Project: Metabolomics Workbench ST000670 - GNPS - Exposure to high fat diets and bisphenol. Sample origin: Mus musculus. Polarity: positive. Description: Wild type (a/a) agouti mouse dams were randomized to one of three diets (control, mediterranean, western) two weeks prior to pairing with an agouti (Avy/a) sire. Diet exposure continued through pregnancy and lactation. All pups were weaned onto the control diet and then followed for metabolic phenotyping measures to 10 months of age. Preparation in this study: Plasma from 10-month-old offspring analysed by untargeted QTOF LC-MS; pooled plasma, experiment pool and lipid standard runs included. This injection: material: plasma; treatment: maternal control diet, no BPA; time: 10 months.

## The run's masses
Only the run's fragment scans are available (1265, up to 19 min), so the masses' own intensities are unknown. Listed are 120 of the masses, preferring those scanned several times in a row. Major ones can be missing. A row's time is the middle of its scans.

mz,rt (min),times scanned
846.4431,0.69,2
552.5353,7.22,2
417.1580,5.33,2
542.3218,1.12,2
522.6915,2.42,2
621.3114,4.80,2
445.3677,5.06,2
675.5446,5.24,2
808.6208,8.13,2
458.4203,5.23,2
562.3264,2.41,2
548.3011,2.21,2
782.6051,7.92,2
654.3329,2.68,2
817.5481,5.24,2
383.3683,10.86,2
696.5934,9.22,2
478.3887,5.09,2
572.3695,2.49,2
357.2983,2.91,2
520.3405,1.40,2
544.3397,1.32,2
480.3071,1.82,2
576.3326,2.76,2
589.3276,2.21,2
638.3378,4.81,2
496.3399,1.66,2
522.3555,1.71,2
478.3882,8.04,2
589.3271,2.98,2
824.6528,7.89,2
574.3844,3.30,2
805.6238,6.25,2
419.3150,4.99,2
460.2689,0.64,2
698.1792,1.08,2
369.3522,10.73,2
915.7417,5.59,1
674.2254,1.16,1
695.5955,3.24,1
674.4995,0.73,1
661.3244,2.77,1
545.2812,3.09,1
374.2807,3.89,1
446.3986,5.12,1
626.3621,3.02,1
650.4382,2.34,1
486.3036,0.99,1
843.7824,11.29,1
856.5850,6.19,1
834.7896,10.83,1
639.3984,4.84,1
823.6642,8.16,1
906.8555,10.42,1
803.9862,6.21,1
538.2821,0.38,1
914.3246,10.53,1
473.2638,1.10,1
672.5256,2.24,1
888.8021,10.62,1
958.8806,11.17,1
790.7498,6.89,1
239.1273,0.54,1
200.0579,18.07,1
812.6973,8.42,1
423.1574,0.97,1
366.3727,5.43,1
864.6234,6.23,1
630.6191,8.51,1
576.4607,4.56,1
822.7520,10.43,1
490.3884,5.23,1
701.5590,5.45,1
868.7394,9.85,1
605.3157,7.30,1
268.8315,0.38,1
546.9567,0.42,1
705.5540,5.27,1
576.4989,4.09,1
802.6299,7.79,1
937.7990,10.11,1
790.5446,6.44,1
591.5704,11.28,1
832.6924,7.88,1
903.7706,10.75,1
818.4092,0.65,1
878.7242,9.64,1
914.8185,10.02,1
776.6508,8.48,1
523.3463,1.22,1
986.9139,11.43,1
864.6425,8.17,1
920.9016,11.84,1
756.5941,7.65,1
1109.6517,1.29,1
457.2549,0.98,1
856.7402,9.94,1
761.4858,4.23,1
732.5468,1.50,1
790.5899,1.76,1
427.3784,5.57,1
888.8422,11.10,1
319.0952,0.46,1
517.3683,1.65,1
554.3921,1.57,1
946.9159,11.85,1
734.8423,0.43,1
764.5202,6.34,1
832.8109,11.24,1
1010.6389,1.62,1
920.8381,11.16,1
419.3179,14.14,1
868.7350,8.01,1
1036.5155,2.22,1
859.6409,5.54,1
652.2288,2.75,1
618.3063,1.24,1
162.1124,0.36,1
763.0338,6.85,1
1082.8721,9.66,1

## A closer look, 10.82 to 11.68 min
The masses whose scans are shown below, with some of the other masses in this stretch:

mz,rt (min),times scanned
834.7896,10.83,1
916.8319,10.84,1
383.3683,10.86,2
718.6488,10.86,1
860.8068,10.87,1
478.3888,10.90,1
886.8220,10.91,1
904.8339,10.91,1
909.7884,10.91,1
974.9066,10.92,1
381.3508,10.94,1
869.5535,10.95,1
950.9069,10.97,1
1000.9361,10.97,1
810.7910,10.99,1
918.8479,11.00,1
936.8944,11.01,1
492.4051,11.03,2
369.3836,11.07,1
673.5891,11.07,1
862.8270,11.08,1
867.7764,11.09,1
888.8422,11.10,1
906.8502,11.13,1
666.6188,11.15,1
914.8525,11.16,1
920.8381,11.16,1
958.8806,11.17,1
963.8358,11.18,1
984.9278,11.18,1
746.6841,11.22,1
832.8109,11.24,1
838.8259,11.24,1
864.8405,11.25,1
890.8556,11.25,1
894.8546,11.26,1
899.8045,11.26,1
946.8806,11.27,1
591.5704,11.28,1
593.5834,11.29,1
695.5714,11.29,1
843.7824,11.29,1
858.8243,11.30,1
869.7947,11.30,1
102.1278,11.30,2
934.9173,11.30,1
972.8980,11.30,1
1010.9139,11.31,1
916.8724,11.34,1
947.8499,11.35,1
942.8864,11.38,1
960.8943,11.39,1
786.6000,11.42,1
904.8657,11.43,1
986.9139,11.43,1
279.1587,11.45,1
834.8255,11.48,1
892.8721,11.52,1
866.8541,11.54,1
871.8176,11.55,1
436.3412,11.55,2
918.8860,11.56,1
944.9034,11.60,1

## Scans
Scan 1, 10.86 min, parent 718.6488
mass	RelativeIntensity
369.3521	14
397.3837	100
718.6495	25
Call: [M+NH4]+ of C49H80O2; a weak lead is SE 29:1/20:4, CCC=CCC=CCC=CCC=CCCCCCCC(=O)OC1CCC2(C)C(=CCC3C2CCC2(C)C(C(C)CCC(CC)C(C)C)CCC32)C1 or something close to it. (p = 0.62). Class: Steroids and steroid derivatives.
Peaks:
  369.3521: C27H45+
  397.3837: C29H49+
  718.6495: C49H84NO2+ (precursor)

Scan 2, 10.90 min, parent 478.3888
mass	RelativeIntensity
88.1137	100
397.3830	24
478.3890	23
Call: Best ion formula, uncertain: C29H52NO4+. A better scan would help confirm this. Some main peaks are unassigned, so the spectrum may be mixed.

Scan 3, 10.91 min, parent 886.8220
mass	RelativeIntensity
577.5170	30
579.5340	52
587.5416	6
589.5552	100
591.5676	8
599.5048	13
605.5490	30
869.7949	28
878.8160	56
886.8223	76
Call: Ion C57H108NO5+, likely [M+NH4]+ of C57H104O5; structure open. (p = 0.91). Class: Glycerolipids.
Peaks:
  577.5170: C37H69O4+
  579.5340: C37H71O4+
  587.5416: C39H71O3+
  589.5552: C39H73O3+
  605.5490: C39H73O4+
  869.7949: C57H105O5+ (NH3 lost)
  886.8223: C57H108NO5+ (precursor)

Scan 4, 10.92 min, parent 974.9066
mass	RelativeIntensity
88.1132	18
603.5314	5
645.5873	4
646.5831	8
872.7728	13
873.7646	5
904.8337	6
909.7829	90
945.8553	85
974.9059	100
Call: Best ion formula, uncertain: C62H120NO6+. A better scan would help confirm this. Some main peaks are unassigned, so the spectrum may be mixed.

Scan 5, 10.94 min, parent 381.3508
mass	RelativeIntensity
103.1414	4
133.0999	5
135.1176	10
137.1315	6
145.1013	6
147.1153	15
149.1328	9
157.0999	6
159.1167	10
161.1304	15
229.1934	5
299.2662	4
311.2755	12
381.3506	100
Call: Best ion formula, uncertain: C28H45+. A better scan would help confirm this.

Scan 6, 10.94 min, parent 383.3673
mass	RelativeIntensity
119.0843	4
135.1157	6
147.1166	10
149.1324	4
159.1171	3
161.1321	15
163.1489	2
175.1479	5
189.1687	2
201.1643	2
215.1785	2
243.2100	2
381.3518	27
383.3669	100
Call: The ion is C28H47+. A better scan would help confirm this.

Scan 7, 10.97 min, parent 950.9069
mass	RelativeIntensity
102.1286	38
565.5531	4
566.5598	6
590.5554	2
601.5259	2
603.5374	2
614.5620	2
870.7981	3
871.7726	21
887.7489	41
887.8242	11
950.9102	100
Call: Best ion formula, uncertain: C60H120NO6+. A better scan would help confirm this.

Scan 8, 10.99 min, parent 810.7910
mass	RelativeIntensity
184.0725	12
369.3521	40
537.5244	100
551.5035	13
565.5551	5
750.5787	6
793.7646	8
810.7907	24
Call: Best ion formula, uncertain: C51H104NO5+.
Peaks:
  369.3521: C27H45+
  537.5244: C35H69O3+
  565.5551: C37H73O3+
  793.7646: C51H101O5+ (NH3 lost)
  810.7907: C51H104NO5+ (precursor)

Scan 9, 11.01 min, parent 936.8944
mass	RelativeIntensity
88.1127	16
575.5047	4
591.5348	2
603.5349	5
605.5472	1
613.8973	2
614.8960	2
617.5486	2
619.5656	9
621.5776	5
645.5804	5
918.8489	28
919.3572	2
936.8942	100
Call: The ion is C59H118NO6+.

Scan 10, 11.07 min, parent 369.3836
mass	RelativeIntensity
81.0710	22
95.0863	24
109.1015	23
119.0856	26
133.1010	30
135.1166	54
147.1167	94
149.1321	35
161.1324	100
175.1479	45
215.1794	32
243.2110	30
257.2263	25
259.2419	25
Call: Tentative formulas, best first: C23H49N2O+ 0.37. Small ions: 161.1324 C12H17+, 149.1321 C11H17+, 147.1167 C11H15+, 135.1166 C10H15+, 133.1010 C10H13+, 119.0856 C9H11+, 109.1015 C8H13+, 95.0863 C7H11+, 81.0710 C6H9+.

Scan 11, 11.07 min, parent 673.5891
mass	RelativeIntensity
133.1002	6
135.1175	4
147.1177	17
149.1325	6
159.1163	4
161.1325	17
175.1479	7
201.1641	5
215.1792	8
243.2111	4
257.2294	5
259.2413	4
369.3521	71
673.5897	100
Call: Likely the lipid CE 20:4 (C47H76O2, [M+H]+). A better scan would help confirm this. (p = 0.70).
Peaks:
  135.1175: C10H15+
  147.1177: C11H15+
  149.1325: C11H17+
  159.1163: C12H15+
  161.1325: C12H17+
  175.1479: C13H19+
  201.1641: C15H21+
  215.1792: C16H23+
  243.2111: C18H27+
  259.2413: C19H31+
  369.3521: C27H45+
  673.5897: C47H77O2+ (precursor)

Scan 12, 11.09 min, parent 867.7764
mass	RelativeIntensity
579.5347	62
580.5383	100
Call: The ion is C55H104NaO5+. This ion alone may not settle the call.

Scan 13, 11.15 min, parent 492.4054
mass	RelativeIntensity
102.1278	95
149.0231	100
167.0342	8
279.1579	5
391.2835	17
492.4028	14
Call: Best ion formula, uncertain: C30H54NO4+. The call may need more than this one scan. (p = 0.77).
Peaks:
  149.0231: C8H5O3+
  167.0342: C8H7O4+
  279.1579: C16H23O4+
  391.2835: C24H39O4+
  492.4028: C30H54NO4+ (precursor)

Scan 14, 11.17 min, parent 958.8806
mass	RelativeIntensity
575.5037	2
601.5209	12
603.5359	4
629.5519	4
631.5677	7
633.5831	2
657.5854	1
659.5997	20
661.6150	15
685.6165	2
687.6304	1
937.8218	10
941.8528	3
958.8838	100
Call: Lipid: TG 58:3 (C61H112O6, [M+NH4]+).
Peaks:
  575.5037: C37H67O4+
  601.5209: C39H69O4+
  603.5359: C39H71O4+
  629.5519: C41H73O4+
  631.5677: C41H75O4+
  633.5831: C41H77O4+
  657.5854: C43H77O4+
  659.5997: C43H79O4+
  661.6150: C43H81O4+
  685.6165: C45H81O4+
  687.6304: C45H83O4+
  941.8528: C61H113O6+ (NH3 lost)
  958.8838: C61H116NO6+ (precursor)

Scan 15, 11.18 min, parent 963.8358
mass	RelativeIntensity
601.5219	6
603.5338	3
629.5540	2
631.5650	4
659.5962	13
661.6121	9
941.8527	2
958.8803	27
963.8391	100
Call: Comes out with scan 14, and the two masses fit one molecule, C61H112O6, as [M+NH4]+ there and [M+Na]+ here. That would make the ion C61H112NaO6+.
Peaks:
  601.5219: C39H69O4+
  629.5540: C41H73O4+
  963.8391: C61H112NaO6+ (precursor)

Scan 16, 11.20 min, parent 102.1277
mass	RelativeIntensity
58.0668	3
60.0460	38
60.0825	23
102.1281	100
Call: Best ion formula, uncertain: C6H16N+. May be an in-source fragment.

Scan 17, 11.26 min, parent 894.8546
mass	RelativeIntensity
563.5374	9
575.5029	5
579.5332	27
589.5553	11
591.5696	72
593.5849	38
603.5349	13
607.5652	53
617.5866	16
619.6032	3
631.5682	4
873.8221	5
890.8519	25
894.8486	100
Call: Lipid: TG 53:0 (C56H108O6, [M+NH4]+).
Peaks:
  563.5374: C37H71O3+
  579.5332: C37H71O4+
  591.5696: C39H75O3+
  593.5849: C39H77O3+
  607.5652: C39H75O4+
  619.6032: C41H79O3+
  894.8486: C56H112NO6+ (precursor)

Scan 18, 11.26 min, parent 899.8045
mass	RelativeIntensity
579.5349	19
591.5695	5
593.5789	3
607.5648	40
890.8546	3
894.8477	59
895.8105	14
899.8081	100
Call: Comes out with scan 17, and the two masses fit one molecule, C56H108O6, as [M+NH4]+ there and [M+Na]+ here. So this ion is probably C56H108NaO6+.

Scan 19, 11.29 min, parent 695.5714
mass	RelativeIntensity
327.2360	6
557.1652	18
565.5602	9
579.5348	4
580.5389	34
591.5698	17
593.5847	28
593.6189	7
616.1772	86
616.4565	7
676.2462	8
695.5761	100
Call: Best ion formula, uncertain: C47H76NaO2+. A better scan would help confirm this. Some main peaks are unassigned, so the spectrum may be mixed.

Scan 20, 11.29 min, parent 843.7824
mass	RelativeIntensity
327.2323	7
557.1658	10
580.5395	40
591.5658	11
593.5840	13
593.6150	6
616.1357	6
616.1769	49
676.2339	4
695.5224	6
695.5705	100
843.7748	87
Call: Best ion formula, uncertain: C53H104NaO5+. This ion alone may not settle the call.

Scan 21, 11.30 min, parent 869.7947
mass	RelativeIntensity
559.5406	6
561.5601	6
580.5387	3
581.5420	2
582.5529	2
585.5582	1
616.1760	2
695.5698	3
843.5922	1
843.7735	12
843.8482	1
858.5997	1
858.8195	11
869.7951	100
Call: The ion is C55H106NaO5+. This ion alone may not settle the call.

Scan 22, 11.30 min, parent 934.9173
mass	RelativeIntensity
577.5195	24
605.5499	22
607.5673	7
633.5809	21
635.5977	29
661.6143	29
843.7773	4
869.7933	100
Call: The ion is C60H120NO5+.

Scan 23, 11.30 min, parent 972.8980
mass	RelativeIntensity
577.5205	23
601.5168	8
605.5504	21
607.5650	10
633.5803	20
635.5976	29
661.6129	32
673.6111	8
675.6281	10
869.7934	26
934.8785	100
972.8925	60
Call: The ion is C62H118NO6+. (p = 0.91).
Peaks:
  577.5205: C37H69O4+
  601.5168: C39H69O4+
  605.5504: C39H73O4+
  607.5650: C39H75O4+
  633.5803: C41H77O4+
  635.5976: C41H79O4+
  661.6129: C43H81O4+
  673.6111: C44H81O4+
  675.6281: C44H83O4+
  869.7934: C57H105O5+
  934.8785: C59H116NO6+ (C3H2 lost)
  972.8925: C62H118NO6+ (precursor)

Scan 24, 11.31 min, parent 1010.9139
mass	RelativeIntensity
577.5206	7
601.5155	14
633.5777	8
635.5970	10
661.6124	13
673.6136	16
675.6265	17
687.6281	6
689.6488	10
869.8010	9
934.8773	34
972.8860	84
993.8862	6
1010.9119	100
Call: Best ion formula, uncertain: C65H120NO6+. (p = 0.82). Class: Glycerolipids.
Peaks:
  577.5206: C37H69O4+
  635.5970: C41H79O4+
  661.6124: C43H81O4+
  673.6136: C44H81O4+
  675.6265: C44H83O4+
  687.6281: C45H83O4+
  869.8010: C57H105O5+
  934.8773: C59H116NO6+ (C6H4 lost)
  993.8862: C65H117O6+ (NH3 lost)
  1010.9119: C65H120NO6+ (precursor)

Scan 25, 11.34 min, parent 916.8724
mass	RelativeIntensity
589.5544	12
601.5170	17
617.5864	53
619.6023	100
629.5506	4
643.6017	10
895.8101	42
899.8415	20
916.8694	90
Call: Best ion formula, uncertain: C59H114NO5+.
Peaks:
  589.5544: C39H73O3+
  617.5864: C41H77O3+
  619.6023: C41H79O3+
  643.6017: C43H79O3+
  899.8415: C59H111O5+ (NH3 lost)
  916.8694: C59H114NO5+ (precursor)

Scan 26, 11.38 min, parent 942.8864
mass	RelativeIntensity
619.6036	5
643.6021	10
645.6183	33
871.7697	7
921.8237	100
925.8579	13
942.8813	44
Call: The ion is C61H116NO5+.

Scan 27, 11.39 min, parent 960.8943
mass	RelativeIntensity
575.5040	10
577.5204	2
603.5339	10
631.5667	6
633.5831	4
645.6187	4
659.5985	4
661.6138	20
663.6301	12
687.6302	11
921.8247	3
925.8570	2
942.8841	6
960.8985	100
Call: The ion is C61H118NO6+. (p = 1.00). Class: Glycerolipids.
Peaks:
  575.5040: C37H67O4+
  577.5204: C37H69O4+
  603.5339: C39H71O4+
  631.5667: C41H75O4+
  633.5831: C41H77O4+
  645.6187: C43H81O3+
  659.5985: C43H79O4+
  661.6138: C43H81O4+
  663.6301: C43H83O4+
  687.6302: C45H83O4+
  925.8570: C61H113O5+ (H2O + NH3 lost)
  942.8841: C61H116NO5+ (H2O lost)
  960.8985: C61H118NO6+ (precursor)

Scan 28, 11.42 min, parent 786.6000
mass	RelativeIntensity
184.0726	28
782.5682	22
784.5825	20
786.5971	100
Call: phosphatidylcholine; PC 36:2; C44H84NO8P; [M+H]+. Only the total of carbons and double bonds is known.
Peaks:
  184.0726: C5H15NO4P+
  786.5971: C44H85NO8P+ (precursor)

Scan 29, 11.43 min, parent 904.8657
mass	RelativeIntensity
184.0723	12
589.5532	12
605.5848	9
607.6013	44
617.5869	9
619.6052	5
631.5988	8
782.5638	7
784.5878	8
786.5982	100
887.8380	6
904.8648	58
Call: Best ion formula, uncertain: C58H114NO5+. A better scan would help confirm this.

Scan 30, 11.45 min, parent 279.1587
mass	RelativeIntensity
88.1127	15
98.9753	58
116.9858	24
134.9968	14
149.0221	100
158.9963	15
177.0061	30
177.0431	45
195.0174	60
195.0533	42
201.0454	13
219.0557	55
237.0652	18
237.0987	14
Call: The ion is C16H23O4+. Some main peaks are unassigned, so the spectrum may be mixed.

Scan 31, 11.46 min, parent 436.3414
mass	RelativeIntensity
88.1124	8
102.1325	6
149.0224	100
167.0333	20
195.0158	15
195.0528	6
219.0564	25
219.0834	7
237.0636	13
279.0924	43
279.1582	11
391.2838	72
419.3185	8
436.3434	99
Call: Best ion formula, uncertain: C26H46NO4+.

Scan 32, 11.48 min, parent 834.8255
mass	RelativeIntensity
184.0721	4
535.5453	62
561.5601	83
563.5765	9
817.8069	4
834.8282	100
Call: Best ion formula, uncertain: C54H108NO4+. (p = 0.63). Class: Fatty Acyls.
Peaks:
  535.5453: C36H71O2+
  561.5601: C38H73O2+
  563.5765: C38H75O2+
  817.8069: C54H105O4+ (NH3 lost)
  834.8282: C54H108NO4+ (precursor)

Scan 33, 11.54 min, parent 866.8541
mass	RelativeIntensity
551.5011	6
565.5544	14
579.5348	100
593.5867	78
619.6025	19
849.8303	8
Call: The ion is C55H112NO5+.

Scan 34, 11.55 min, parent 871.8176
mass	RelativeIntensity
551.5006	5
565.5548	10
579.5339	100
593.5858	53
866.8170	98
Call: Best ion formula, uncertain: C55H108NaO5+. (p = 0.50).
Peaks:
  565.5548: C37H73O3+
  593.5858: C39H77O3+

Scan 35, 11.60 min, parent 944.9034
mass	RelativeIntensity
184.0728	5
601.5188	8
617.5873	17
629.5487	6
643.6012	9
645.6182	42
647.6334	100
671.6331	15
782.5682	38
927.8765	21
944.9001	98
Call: Best ion formula, uncertain: C61H118NO5+.
Peaks:
  617.5873: C41H77O3+
  643.6012: C43H79O3+
  645.6182: C43H81O3+
  647.6334: C43H83O3+
  671.6331: C45H83O3+
  927.8765: C61H115O5+ (NH3 lost)
  944.9001: C61H118NO5+ (precursor)

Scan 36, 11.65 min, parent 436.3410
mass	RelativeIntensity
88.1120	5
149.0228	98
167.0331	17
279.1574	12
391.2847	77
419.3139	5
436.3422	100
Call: Ion C26H46NO4+, likely [M+NH4]+ of C26H42O4; structure open. (p = 0.94). Class: Benzene and substituted derivatives.
Peaks:
  149.0228: C8H5O3+
  167.0331: C8H7O4+
  391.2847: C24H39O4+ (C2H7N lost)
  419.3139: C26H43O4+ (NH3 lost)
  436.3422: C26H46NO4+ (precursor)

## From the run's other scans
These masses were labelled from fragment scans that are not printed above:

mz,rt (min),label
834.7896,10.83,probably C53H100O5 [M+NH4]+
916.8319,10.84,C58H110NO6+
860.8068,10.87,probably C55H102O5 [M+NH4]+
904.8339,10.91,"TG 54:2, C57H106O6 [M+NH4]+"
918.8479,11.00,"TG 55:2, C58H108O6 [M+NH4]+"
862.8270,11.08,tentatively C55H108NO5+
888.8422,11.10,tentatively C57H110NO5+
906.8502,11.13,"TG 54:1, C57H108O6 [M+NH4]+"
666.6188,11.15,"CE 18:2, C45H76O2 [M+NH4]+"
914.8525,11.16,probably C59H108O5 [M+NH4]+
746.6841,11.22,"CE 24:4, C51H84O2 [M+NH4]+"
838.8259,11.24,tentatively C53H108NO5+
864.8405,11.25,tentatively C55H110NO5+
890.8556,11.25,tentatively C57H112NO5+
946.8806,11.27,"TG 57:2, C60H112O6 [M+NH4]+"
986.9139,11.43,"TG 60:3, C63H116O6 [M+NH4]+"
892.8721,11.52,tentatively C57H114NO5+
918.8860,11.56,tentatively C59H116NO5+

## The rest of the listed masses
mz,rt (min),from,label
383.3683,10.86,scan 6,probably C28H47+
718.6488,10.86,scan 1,"tentatively SE 29:1/20:4 or an isomer, C49H80O2 [M+NH4]+"
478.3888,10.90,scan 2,tentatively C29H52NO4+ (the spectrum may be mixed)
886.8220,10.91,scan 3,probably C57H104O5 [M+NH4]+
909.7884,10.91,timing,probably [M+Na]+ of the molecule that gives 904.8339 (TG 54:2)
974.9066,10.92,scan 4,tentatively C62H120NO6+ (the spectrum may be mixed)
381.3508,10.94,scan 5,tentatively C28H45+
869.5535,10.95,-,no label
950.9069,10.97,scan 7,tentatively C60H120NO6+
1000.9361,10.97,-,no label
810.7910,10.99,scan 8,tentatively C51H104NO5+
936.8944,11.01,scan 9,probably C59H118NO6+
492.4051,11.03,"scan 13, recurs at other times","tentatively C30H54NO4+ (perhaps background, or a peak's tail)"
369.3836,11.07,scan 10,no label
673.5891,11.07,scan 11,"likely CE 20:4, C47H76O2 [M+H]+"
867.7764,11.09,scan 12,probably C55H104NaO5+
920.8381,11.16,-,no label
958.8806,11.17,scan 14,"TG 58:3, C61H112O6 [M+NH4]+"
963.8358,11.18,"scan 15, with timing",probably [M+Na]+ of the molecule that gives 958.8806 (TG 58:3)
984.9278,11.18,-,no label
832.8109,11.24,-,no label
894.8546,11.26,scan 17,"TG 53:0, C56H108O6 [M+NH4]+"
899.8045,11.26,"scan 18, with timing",probably [M+Na]+ of the molecule that gives 894.8546 (TG 53:0)
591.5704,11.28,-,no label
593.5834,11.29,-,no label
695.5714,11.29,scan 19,tentatively C47H76NaO2+ (the spectrum may be mixed)
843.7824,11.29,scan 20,tentatively C53H104NaO5+
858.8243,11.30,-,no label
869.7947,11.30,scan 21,probably C55H106NaO5+
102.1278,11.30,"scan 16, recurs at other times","tentatively C6H16N+ (perhaps background, or a peak's tail)"
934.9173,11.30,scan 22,probably C60H120NO5+
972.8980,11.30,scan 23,C62H118NO6+
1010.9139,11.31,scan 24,tentatively C65H120NO6+
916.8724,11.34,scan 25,tentatively C59H114NO5+
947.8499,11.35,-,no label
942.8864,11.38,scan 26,probably C61H116NO5+
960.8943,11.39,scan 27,C61H118NO6+
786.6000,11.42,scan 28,"PC 36:2, C44H84NO8P [M+H]+"
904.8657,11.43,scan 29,tentatively C58H114NO5+
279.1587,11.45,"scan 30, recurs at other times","probably C16H23O4+ (the spectrum may be mixed) (perhaps background, or a peak's tail)"
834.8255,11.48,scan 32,tentatively C54H108NO4+
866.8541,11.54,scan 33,probably C55H112NO5+
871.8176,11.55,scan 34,tentatively C55H108NaO5+
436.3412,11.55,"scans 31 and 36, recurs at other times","probably C26H42O4 [M+NH4]+ (perhaps background, or a peak's tail)"
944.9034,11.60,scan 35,tentatively C61H118NO5+

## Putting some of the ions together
- At 10.91 min, 2 masses probably come from one molecule, TG 54:2 (C57H106O6): 904.8339 [M+NH4]+ and 909.7884 [M+Na]+.
- At 11.17 min, 2 masses probably come from one molecule, TG 58:3 (C61H112O6): 958.8806 [M+NH4]+ and 963.8358 [M+Na]+.
- At 11.26 min, 2 masses probably come from one molecule, TG 53:0 (C56H108O6): 894.8546 [M+NH4]+ and 899.8045 [M+Na]+.